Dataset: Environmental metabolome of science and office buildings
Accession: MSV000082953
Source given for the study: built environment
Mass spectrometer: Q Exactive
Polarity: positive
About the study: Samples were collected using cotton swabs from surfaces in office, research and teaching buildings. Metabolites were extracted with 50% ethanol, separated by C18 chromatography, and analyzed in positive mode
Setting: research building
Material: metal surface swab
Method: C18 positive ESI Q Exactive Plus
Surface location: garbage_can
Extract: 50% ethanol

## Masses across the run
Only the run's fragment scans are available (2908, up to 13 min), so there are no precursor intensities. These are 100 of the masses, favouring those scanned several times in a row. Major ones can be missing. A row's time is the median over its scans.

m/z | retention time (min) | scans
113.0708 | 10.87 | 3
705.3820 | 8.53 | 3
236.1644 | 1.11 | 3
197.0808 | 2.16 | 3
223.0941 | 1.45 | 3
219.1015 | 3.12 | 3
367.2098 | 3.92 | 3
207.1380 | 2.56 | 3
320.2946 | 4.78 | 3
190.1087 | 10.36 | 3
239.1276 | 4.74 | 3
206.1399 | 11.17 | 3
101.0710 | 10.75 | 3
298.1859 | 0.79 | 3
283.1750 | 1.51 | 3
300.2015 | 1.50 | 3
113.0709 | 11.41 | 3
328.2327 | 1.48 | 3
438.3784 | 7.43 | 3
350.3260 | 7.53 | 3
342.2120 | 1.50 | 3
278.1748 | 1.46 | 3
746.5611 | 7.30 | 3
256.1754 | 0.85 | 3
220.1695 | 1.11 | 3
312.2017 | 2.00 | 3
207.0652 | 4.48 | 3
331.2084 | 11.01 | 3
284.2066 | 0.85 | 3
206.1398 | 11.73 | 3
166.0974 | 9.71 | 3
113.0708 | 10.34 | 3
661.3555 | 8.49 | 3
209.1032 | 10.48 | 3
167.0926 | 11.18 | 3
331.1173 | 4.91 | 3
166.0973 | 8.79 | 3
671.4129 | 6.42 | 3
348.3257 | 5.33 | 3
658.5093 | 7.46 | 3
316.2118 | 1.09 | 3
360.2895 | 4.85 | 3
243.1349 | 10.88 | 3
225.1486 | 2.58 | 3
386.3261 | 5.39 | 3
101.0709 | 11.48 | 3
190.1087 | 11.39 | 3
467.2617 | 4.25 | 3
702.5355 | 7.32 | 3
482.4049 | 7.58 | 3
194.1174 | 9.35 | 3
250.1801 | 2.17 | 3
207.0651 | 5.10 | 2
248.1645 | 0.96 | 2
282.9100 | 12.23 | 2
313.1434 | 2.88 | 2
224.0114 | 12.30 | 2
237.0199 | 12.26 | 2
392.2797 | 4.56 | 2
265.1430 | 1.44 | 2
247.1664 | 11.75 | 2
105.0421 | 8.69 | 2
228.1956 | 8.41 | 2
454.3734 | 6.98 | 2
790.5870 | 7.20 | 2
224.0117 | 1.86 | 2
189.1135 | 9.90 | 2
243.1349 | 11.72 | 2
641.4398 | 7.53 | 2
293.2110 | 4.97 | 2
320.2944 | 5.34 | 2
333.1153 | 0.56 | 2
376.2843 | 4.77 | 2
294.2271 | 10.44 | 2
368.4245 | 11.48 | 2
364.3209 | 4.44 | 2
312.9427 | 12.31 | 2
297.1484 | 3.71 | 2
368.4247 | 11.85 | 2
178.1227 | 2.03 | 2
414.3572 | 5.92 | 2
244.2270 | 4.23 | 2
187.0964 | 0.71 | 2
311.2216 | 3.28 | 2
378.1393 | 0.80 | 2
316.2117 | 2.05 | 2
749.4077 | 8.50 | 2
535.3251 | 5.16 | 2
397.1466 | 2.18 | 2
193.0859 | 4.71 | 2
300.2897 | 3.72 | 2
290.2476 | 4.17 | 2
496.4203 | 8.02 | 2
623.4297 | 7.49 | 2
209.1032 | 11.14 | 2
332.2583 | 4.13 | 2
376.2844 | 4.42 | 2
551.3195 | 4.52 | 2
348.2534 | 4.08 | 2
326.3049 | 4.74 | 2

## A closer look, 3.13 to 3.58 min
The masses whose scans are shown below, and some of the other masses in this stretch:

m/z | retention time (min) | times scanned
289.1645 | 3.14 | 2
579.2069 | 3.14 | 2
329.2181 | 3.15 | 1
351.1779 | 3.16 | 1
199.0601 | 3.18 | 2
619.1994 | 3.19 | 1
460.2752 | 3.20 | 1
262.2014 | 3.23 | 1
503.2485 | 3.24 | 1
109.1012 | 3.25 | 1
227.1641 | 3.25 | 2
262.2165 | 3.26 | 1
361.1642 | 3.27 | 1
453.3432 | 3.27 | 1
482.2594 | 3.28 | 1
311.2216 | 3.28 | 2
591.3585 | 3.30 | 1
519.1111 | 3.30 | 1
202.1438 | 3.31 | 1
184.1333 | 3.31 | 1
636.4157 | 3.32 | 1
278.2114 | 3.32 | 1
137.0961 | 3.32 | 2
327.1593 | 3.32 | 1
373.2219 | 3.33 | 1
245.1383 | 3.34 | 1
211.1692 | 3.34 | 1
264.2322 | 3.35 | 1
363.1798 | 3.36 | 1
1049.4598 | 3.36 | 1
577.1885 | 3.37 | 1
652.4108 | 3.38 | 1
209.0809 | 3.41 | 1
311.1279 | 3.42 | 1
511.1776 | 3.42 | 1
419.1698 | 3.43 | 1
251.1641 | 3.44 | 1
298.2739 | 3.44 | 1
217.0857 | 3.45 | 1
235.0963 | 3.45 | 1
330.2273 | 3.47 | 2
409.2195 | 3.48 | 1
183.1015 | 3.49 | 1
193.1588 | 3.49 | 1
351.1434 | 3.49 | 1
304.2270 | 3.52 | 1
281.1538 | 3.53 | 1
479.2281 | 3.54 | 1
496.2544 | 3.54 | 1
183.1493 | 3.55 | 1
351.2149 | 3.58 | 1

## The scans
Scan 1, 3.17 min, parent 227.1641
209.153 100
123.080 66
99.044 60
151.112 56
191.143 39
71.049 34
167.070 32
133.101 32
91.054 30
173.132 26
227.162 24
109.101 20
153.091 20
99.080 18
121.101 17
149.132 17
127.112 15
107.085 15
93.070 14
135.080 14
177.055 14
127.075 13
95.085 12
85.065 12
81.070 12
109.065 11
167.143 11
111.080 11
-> The ion is C13H23O3+.
Assigned peaks: 227.162 C13H23O3+ (precursor); 209.153 C13H21O2+ loss of H2O; 191.143 C13H19O+ loss of 2 H2O; 173.132 C13H17+ loss of 3 H2O; 167.143 C11H19O+ loss of C2H4O2; 153.091 C9H13O2+ loss of C4H10O; 151.112 C10H15O+ loss of C3H8O2; 149.132 C11H17+ loss of C2H6O3; 133.101 C10H13+; 127.112 C8H15O+ loss of C5H8O2; 127.075 C7H11O2+ loss of C6H12O; 123.080 C8H11O+ loss of C5H12O2; 121.101 C9H13+ loss of C4H10O3; 111.080 C7H11O+ loss of C6H12O2; 109.101 C8H13+ loss of C5H10O3; 109.065 C7H9O+ loss of C6H14O2; 107.085 C8H11+ loss of C5H12O3; 99.080 C6H11O+ loss of C7H12O2; 99.044 C5H7O2+ loss of C8H16O; 95.085 C7H11+ loss of C6H12O3; 93.070 C7H9+ loss of C6H14O3; 91.054 C7H7+; 85.065 C5H9O+ loss of C8H14O2; 81.070 C6H9+ loss of C7H14O3; 71.049 C4H7O+ loss of C9H16O2

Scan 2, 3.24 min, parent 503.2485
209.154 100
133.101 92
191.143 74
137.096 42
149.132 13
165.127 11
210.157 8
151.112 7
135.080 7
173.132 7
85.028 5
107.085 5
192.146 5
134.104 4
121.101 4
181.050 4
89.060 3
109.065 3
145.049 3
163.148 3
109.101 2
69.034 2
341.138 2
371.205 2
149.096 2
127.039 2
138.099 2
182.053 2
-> The ion is C24H39O11+. Likely class: Fatty Acyls.
Assigned peaks: 209.154 C13H21O2+; 191.143 C13H19O+; 173.132 C13H17+; 165.127 C11H17O+; 151.112 C10H15O+; 149.132 C11H17+; 137.096 C9H13O+; 135.080 C9H11O+; 133.101 C10H13+; 121.101 C9H13+; 107.085 C8H11+; 85.028 C4H5O2+

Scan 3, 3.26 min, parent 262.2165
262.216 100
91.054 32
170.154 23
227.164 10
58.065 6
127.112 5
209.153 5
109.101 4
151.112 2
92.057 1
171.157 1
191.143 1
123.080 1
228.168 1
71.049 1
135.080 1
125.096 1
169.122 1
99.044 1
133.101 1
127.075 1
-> The ion is C17H28NO+.
Assigned peaks: 262.216 C17H28NO+ (precursor); 170.154 C10H20NO+ loss of C7H8; 151.112 C10H15O+ loss of C7H13N; 127.112 C8H15O+ loss of C9H13N; 109.101 C8H13+ loss of C9H15NO; 91.054 C7H7+ loss of C10H21NO; 58.065 C3H8N+
Ranked candidates for C17H28NO [M]+: CC(=O)CCCCCC[N+](C)(C)Cc1ccccc1 (in silico) 10%; CCCCCCC(=O)C[N+](C)(C)Cc1ccccc1 (in silico) 6%; not listed 84%

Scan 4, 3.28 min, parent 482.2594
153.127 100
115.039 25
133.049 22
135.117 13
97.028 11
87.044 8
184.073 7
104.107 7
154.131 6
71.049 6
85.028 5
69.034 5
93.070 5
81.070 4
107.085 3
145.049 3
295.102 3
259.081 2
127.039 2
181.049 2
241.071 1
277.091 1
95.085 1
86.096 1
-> The ion is C21H40NO11+.
Assigned peaks: 153.127 C10H17O+; 135.117 C10H15+; 133.049 C5H9O4+; 115.039 C5H7O3+; 97.028 C5H5O2+; 93.070 C7H9+; 87.044 C4H7O2+; 85.028 C4H5O2+; 81.070 C6H9+; 71.049 C4H7O+; 69.034 C4H5O+

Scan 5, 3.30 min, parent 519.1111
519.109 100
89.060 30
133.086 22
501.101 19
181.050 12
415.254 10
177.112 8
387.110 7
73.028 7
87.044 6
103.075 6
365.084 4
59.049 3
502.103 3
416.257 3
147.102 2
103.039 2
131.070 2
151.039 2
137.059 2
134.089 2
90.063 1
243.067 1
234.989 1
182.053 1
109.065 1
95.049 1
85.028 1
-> C22H24NaO13+; most likely C22H24O13 as [M+Na]+. No structure assigned.
Assigned peaks: 519.109 C22H24NaO13+ (precursor); 501.101 C22H22NaO12+ loss of H2O; 365.084 C15H18NaO9+ loss of C7H6O4; 181.050 C9H9O4+; 177.112 C8H17O4+; 151.039 C8H7O3+; 147.102 C7H15O3+; 137.059 C8H9O2+; 133.086 C6H13O3+; 131.070 C6H11O3+; 103.075 C5H11O2+; 103.039 C4H7O3+; 89.060 C4H9O2+; 87.044 C4H7O2+; 73.028 C3H5O2+; 59.049 C3H7O+
Ranked candidates for C22H24O13 [M+Na]+: COc1cc(C(=O)OCC2OC(Oc3ccc(O)c(C(=O)O)c3)C(O)C(O)C2O)cc(OC)c1O 43%; COc1cc(C(=O)OCC2OC(Oc3cc(C(=O)O)ccc3O)C(O)C(O)C2O)cc(OC)c1O 5%; not listed 52%

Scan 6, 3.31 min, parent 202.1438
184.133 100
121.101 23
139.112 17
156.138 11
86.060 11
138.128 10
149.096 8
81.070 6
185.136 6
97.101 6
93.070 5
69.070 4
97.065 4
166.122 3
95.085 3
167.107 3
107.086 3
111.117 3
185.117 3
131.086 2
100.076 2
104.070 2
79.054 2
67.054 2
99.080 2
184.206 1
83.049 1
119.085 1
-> Tentatively 10-amino-10-oxodecanoic acid, NC(=O)CCCCCCCCC(=O)O (C10H19NO3, [M+H]+). Likely class: Fatty Acyls.
Assigned peaks: 184.133 C10H18NO2+ loss of H2O; 156.138 C9H18NO+ loss of CH2O2; 149.096 C10H13O+ loss of 2 H2O + NH3; 139.112 C9H15O+ loss of CH5NO2; 138.128 C9H16N+ loss of CH2O2 + H2O; 121.101 C9H13+; 97.101 C7H13+ loss of C3H7NO3; 93.070 C7H9+; 86.060 C4H8NO+ loss of C6H12O2; 81.070 C6H9+ loss of C4H11NO3; 69.070 C5H9+ loss of C5H11NO3
Ranked candidates for C10H19NO3 [M+H]+: 10-amino-10-oxodecanoic acid, NC(=O)CCCCCCCCC(=O)O 61%; 8-amino-3,6-dimethyl-8-oxooctanoic acid, CC(CCC(C)CC(=O)O)CC(N)=O 8%; not listed 31%

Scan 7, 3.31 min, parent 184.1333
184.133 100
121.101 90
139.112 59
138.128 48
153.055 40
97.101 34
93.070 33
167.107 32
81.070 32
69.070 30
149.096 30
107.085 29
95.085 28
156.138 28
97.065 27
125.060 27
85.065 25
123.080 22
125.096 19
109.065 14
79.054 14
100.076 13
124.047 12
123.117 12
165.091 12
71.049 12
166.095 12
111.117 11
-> Comes out with scan 6, and together they fit one molecule, C10H19NO3, as [M+H]+ there and [M+H-H2O]+ here. So this ion is probably C10H18NO2+.
Assigned peaks: 184.133 C10H18NO2+ (precursor); 167.107 C10H15O2+ loss of NH3; 156.138 C9H18NO+ loss of CO; 149.096 C10H13O+ loss of H2O + NH3; 139.112 C9H15O+ loss of CH3NO; 138.128 C9H16N+ loss of CH2O2; 125.096 C8H13O+ loss of C2H5NO; 125.060 C7H9O2+ loss of C3H9N; 123.117 C9H15+ loss of CH3NO2; 123.080 C8H11O+ loss of C2H7NO; 121.101 C9H13+ loss of CH5NO2; 111.117 C8H15+ loss of C2H3NO2; 109.065 C7H9O+ loss of C3H9NO; 107.085 C8H11+ loss of C2H7NO2; 100.076 C5H10NO+ loss of C5H8O; 97.101 C7H13+ loss of C3H5NO2; 97.065 C6H9O+ loss of C4H9NO; 95.085 C7H11+ loss of C3H7NO2; 93.070 C7H9+ loss of C3H9NO2; 85.065 C5H9O+ loss of C5H9NO; 81.070 C6H9+ loss of C4H9NO2; 79.054 C6H7+ loss of C4H11NO2; 71.049 C4H7O+ loss of C6H11NO; 69.070 C5H9+ loss of C5H9NO2

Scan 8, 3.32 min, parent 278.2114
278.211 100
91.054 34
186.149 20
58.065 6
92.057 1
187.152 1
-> C17H28NO2+; most likely C17H28NO2 as [M]+. No structure assigned. Likely class: Benzene and substituted derivatives.
Assigned peaks: 278.211 C17H28NO2+ (precursor); 186.149 C10H20NO2+ loss of C7H8; 91.054 C7H7+ loss of C10H21NO2; 58.065 C3H8N+
Ranked candidates for C17H28NO2 [M]+: C[N+](C)(CCCCCCCC(=O)O)Cc1ccccc1 (in silico) 24%; not listed 76%

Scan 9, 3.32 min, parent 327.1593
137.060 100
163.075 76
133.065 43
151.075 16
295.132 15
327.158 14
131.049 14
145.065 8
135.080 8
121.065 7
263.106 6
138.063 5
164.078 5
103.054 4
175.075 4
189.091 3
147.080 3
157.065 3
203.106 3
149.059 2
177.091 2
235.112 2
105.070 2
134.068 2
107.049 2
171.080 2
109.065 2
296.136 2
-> The ion is C20H23O4+.
Assigned peaks: 327.158 C20H23O4+ (precursor); 295.132 C19H19O3+ loss of CH4O; 263.106 C18H15O2+; 163.075 C10H11O2+ loss of C10H12O2; 151.075 C9H11O2+ loss of C11H12O2; 145.065 C10H9O+ loss of C10H14O3; 137.060 C8H9O2+ loss of C12H14O2; 135.080 C9H11O+ loss of C11H12O3; 133.065 C9H9O+ loss of C11H14O3; 131.049 C9H7O+ loss of C11H16O3; 121.065 C8H9O+

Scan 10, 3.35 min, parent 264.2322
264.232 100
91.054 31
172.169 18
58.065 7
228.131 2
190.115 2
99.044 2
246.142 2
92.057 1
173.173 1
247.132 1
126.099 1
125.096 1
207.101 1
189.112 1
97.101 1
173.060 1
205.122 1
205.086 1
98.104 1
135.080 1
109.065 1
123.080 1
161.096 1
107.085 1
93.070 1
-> C17H30NO+; most likely C17H30NO as [M]+. No structure assigned.
Assigned peaks: 264.232 C17H30NO+ (precursor); 172.169 C10H22NO+ loss of C7H8; 91.054 C7H7+ loss of C10H23NO; 58.065 C3H8N+
Ranked candidates for C17H30NO [M]+: C[N+](C)(CCCCCCCCO)Cc1ccccc1 (in silico) 14%; not listed 86%

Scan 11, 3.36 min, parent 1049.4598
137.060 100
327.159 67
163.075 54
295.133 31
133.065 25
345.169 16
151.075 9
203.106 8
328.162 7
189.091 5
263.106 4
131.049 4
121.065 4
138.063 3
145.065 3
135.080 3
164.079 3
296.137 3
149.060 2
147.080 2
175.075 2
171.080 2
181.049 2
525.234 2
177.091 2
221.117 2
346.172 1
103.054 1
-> Tentative composition C52H73O22+.
Assigned peaks: 345.169 C20H25O5+; 327.159 C20H23O4+; 295.133 C19H19O3+; 203.106 C13H15O2+; 189.091 C12H13O2+; 163.075 C10H11O2+; 151.075 C9H11O2+; 137.060 C8H9O2+; 133.065 C9H9O+

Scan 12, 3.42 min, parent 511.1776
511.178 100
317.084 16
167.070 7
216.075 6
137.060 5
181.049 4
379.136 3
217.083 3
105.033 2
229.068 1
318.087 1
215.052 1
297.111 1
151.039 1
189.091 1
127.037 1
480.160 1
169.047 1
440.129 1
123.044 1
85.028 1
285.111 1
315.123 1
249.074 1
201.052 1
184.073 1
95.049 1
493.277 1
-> C22H32NaO12+; most likely C22H32O12 as [M+Na]+. No structure assigned.
Assigned peaks: 511.178 C22H32NaO12+ (precursor); 379.136 C17H24NaO8+ loss of C5H8O4; 317.084 C11H18NaO9+ loss of C11H14O3; 229.068 C8H14NaO6+; 217.083 C11H14NaO3+; 216.075 C11H13NaO3+•; 215.052 C7H12NaO6+; 189.091 C12H13O2+; 181.049 C9H9O4+; 169.047 C6H10NaO4+; 167.070 C9H11O3+; 151.039 C8H7O3+; 137.060 C8H9O2+; 127.037 C4H8NaO3+; 123.044 C7H7O2+; 105.033 C7H5O+; 85.028 C4H5O2+
Ranked candidates for C22H32O12 [M+Na]+: C=CCc1cc(OC)c(OC2OC(COC3OCC(O)(CO)C3O)C(O)C(O)C2O)c(OC)c1 (in silico) 6%; CC=Cc1cc(OC)c(OC2OC(COC3OCC(O)C(O)C3O)C(O)C(O)C2O)c(OC)c1 4%; not listed 90%

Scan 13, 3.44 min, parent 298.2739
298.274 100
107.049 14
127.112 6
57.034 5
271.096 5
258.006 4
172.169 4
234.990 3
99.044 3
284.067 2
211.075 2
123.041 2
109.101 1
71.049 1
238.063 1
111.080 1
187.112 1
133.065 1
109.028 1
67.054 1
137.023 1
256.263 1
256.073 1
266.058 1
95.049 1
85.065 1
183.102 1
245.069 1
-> The ion is C18H36NO2+.
Assigned peaks: 298.274 C18H36NO2+ (precursor); 256.263 C16H34NO+ loss of C2H2O; 172.169 C10H22NO+ loss of C8H14O; 127.112 C8H15O+ loss of C10H21NO; 111.080 C7H11O+ loss of C11H25NO; 109.101 C8H13+ loss of C10H23NO2; 107.049 C7H7O+; 99.044 C5H7O2+ loss of C13H29N; 95.049 C6H7O+; 85.065 C5H9O+; 71.049 C4H7O+; 67.054 C5H7+; 57.034 C3H5O+

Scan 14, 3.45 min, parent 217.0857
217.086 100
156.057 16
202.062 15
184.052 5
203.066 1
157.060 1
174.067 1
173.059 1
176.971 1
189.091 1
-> The ion is C13H13O3+.
Assigned peaks: 217.086 C13H13O3+ (precursor); 202.062 C12H10O3+•; 184.052 C12H8O2+•; 173.059 C11H9O2+ loss of C2H4O; 156.057 C11H8O+•

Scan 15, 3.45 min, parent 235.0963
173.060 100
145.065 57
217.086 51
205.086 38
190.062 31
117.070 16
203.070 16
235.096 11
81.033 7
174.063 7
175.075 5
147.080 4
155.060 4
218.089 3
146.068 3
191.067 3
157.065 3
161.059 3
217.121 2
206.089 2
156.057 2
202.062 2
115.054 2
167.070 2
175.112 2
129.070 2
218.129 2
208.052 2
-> The ion is C13H15O4+.
Assigned peaks: 235.096 C13H15O4+ (precursor); 217.086 C13H13O3+ loss of H2O; 205.086 C12H13O3+ loss of CH2O; 203.070 C12H11O3+ loss of CH4O; 190.062 C11H10O3+•; 175.075 C11H11O2+ loss of C2H4O2; 173.060 C11H9O2+ loss of C2H6O2; 145.065 C10H9O+ loss of C3H6O3; 117.070 C9H9+ loss of C4H6O4; 81.033 C5H5O+ loss of C8H10O3

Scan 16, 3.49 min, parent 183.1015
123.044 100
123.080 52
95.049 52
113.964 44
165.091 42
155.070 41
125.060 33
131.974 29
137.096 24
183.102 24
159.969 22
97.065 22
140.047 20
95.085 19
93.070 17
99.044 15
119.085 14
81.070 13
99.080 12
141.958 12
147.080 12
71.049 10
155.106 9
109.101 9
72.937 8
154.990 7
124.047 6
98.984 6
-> The ion is C10H15O3+.
Assigned peaks: 183.102 C10H15O3+ (precursor); 165.091 C10H13O2+ loss of H2O; 155.106 C9H15O2+ loss of CO; 155.070 C8H11O3+ loss of C2H4; 147.080 C10H11O+ loss of 2 H2O; 140.047 C7H8O3+•; 137.096 C9H13O+ loss of CH2O2; 125.060 C7H9O2+ loss of C3H6O; 123.080 C8H11O+ loss of C2H4O2; 123.044 C7H7O2+ loss of C3H8O; 119.085 C9H11+ loss of CH2O2 + H2O; 109.101 C8H13+ loss of C2H2O3; 99.080 C6H11O+ loss of C4H4O2; 99.044 C5H7O2+ loss of C5H8O; 97.065 C6H9O+ loss of C4H6O2; 95.085 C7H11+ loss of C3H4O3; 95.049 C6H7O+ loss of C4H8O2; 93.070 C7H9+ loss of C3H6O3; 81.070 C6H9+ loss of C4H6O3; 71.049 C4H7O+ loss of C6H8O2

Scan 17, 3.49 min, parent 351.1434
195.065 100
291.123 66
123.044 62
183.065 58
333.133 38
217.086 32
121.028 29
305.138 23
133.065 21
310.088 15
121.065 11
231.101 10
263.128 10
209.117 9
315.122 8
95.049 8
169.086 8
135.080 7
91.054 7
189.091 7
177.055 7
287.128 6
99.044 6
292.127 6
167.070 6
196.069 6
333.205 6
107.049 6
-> C18H23O7+; most likely C18H22O7 as [M+H]+. No structure assigned.
Assigned peaks: 333.133 C18H21O6+ loss of H2O; 315.122 C18H19O5+ loss of 2 H2O; 305.138 C17H21O5+ loss of CH2O2; 291.123 C16H19O5+ loss of C2H4O2; 287.128 C17H19O4+ loss of CH2O2 + H2O; 263.128 C15H19O4+ loss of C3H4O3; 231.101 C14H15O3+ loss of C4H8O4; 217.086 C13H13O3+ loss of C5H10O4; 209.117 C12H17O3+ loss of C6H6O4; 195.065 C10H11O4+ loss of C8H12O3; 189.091 C12H13O2+ loss of C6H10O5; 183.065 C9H11O4+ loss of C9H12O3; 177.055 C10H9O3+ loss of C8H14O4; 169.086 C9H13O3+ loss of C9H10O4; 167.070 C9H11O3+ loss of C9H12O4; 135.080 C9H11O+; 133.065 C9H9O+; 123.044 C7H7O2+; 121.065 C8H9O+; 121.028 C7H5O2+; 107.049 C7H7O+; 99.044 C5H7O2+; 95.049 C6H7O+; 91.054 C7H7+

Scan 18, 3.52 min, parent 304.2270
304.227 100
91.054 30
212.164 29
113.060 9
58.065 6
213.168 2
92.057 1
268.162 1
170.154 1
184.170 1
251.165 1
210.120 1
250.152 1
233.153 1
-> The ion is C19H30NO2+.
Assigned peaks: 304.227 C19H30NO2+ (precursor); 212.164 C12H22NO2+ loss of C7H8; 113.060 C6H9O2+ loss of C13H21N; 91.054 C7H7+; 58.065 C3H8N+

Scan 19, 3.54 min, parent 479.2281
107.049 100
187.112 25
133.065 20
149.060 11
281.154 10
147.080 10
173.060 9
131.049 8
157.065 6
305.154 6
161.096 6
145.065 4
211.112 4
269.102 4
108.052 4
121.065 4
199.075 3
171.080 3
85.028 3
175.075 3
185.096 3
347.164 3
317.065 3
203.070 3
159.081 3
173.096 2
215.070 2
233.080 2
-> Tentatively OCC1OC(OC(CCc2ccc(O)cc2)CC(O)CCc2ccc(O)cc2)C(O)C(O)C1O or a related isomer (C25H34O9, [M+H]+).
Assigned peaks: 281.154 C19H21O2+ loss of C6H14O7; 269.102 C13H17O6+; 211.112 C15H15O+; 187.112 C13H15O+; 173.060 C11H9O2+; 161.096 C11H13O+; 157.065 C11H9O+; 149.060 C9H9O2+; 147.080 C10H11O+; 145.065 C10H9O+; 133.065 C9H9O+; 131.049 C9H7O+; 107.049 C7H7O+

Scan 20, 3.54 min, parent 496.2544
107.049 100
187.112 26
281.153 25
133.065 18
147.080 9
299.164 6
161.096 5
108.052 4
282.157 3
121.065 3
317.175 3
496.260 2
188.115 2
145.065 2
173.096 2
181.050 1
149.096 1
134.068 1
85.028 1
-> Appears at about the same time as scan 19, and the two masses fit one molecule, C25H34O9, as [M+H]+ there and [M+NH4]+ here. Tentatively OCC1OC(OC(CCc2ccc(O)cc2)CC(O)CCc2ccc(O)cc2)C(O)C(O)C1O or a related isomer (C25H34O9, [M+NH4]+).
Assigned peaks: 299.164 C19H23O3+ loss of C6H15NO6; 187.112 C13H15O+; 161.096 C11H13O+; 147.080 C10H11O+; 133.065 C9H9O+; 107.049 C7H7O+

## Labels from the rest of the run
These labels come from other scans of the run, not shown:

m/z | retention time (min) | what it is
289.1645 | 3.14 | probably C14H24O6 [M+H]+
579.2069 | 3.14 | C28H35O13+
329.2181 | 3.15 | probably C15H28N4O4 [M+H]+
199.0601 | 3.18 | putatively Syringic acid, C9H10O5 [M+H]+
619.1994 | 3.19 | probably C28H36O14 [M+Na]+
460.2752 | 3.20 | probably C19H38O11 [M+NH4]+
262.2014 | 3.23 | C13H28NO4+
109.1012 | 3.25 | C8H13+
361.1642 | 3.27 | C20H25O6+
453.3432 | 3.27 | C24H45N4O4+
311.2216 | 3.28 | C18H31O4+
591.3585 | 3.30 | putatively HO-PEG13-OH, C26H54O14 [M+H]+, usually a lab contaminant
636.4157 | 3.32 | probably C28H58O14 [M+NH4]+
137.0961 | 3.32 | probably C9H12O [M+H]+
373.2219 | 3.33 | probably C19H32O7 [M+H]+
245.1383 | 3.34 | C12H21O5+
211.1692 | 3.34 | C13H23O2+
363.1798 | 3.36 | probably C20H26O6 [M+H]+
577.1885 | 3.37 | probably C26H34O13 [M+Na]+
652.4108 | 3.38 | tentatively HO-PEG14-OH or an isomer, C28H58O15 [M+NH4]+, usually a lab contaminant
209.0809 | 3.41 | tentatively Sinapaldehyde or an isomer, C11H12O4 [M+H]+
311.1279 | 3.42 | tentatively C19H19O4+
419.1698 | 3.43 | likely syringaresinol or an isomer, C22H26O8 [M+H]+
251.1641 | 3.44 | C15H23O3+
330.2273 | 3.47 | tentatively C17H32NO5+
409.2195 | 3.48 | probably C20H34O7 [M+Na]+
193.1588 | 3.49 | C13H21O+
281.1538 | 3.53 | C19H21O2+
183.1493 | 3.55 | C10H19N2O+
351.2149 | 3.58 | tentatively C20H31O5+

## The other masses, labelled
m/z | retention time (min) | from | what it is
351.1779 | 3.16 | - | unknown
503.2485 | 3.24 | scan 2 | C24H39O11+
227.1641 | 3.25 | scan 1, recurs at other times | C13H23O3+ (perhaps background, or a peak's tail)
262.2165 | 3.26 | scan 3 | C17H28NO+
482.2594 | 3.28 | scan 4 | C21H40NO11+
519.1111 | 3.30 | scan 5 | probably C22H24O13 [M+Na]+
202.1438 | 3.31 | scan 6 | tentatively 10-amino-10-oxodecanoic acid, C10H19NO3 [M+H]+
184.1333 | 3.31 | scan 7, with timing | probably [M+H-H2O]+ of the molecule that gives 202.1438 (tentatively 10-amino-10-oxodecanoic acid)
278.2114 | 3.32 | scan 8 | probably C17H28NO2 [M]+
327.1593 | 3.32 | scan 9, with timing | probably [M+H-2H2O]+ of the molecule that gives 363.1798 (C20H26O6)
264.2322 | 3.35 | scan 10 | probably C17H30NO [M]+
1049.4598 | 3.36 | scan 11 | tentatively C52H73O22+
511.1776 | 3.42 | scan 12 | probably C22H32O12 [M+Na]+
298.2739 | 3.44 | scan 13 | C18H36NO2+
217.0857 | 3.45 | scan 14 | C13H13O3+
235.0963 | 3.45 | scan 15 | C13H15O4+
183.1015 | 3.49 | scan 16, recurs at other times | C10H15O3+ (perhaps background, or a peak's tail)
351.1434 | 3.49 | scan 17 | probably C18H22O7 [M+H]+
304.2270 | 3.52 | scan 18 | C19H30NO2+
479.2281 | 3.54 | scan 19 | tentatively OCC1OC(OC(CCc2ccc(O)cc2)CC(O)CCc2ccc(O)cc2)C(O)C(O)C1O or an isomer, C25H34O9 [M+H]+
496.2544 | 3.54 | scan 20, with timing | probably [M+NH4]+ of the molecule that gives 479.2281 (C25H34O9)

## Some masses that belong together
- At 3.31 min, 2 masses probably come from one molecule, tentatively 10-amino-10-oxodecanoic acid (C10H19NO3): 202.1438 [M+H]+ and 184.1333 [M+H-H2O]+.
- At 3.36 min, 2 masses probably come from one molecule, C20H26O6: 363.1798 [M+H]+ and 327.1593 [M+H-2H2O]+.
- At 3.54 min, 2 masses probably come from one molecule, tentatively OCC1OC(OC(CCc2ccc(O)cc2)CC(O)CCc2ccc(O)cc2)C(O)C(O)C1O or an isomer (C25H34O9): 479.2281 [M+H]+ and 496.2544 [M+NH4]+.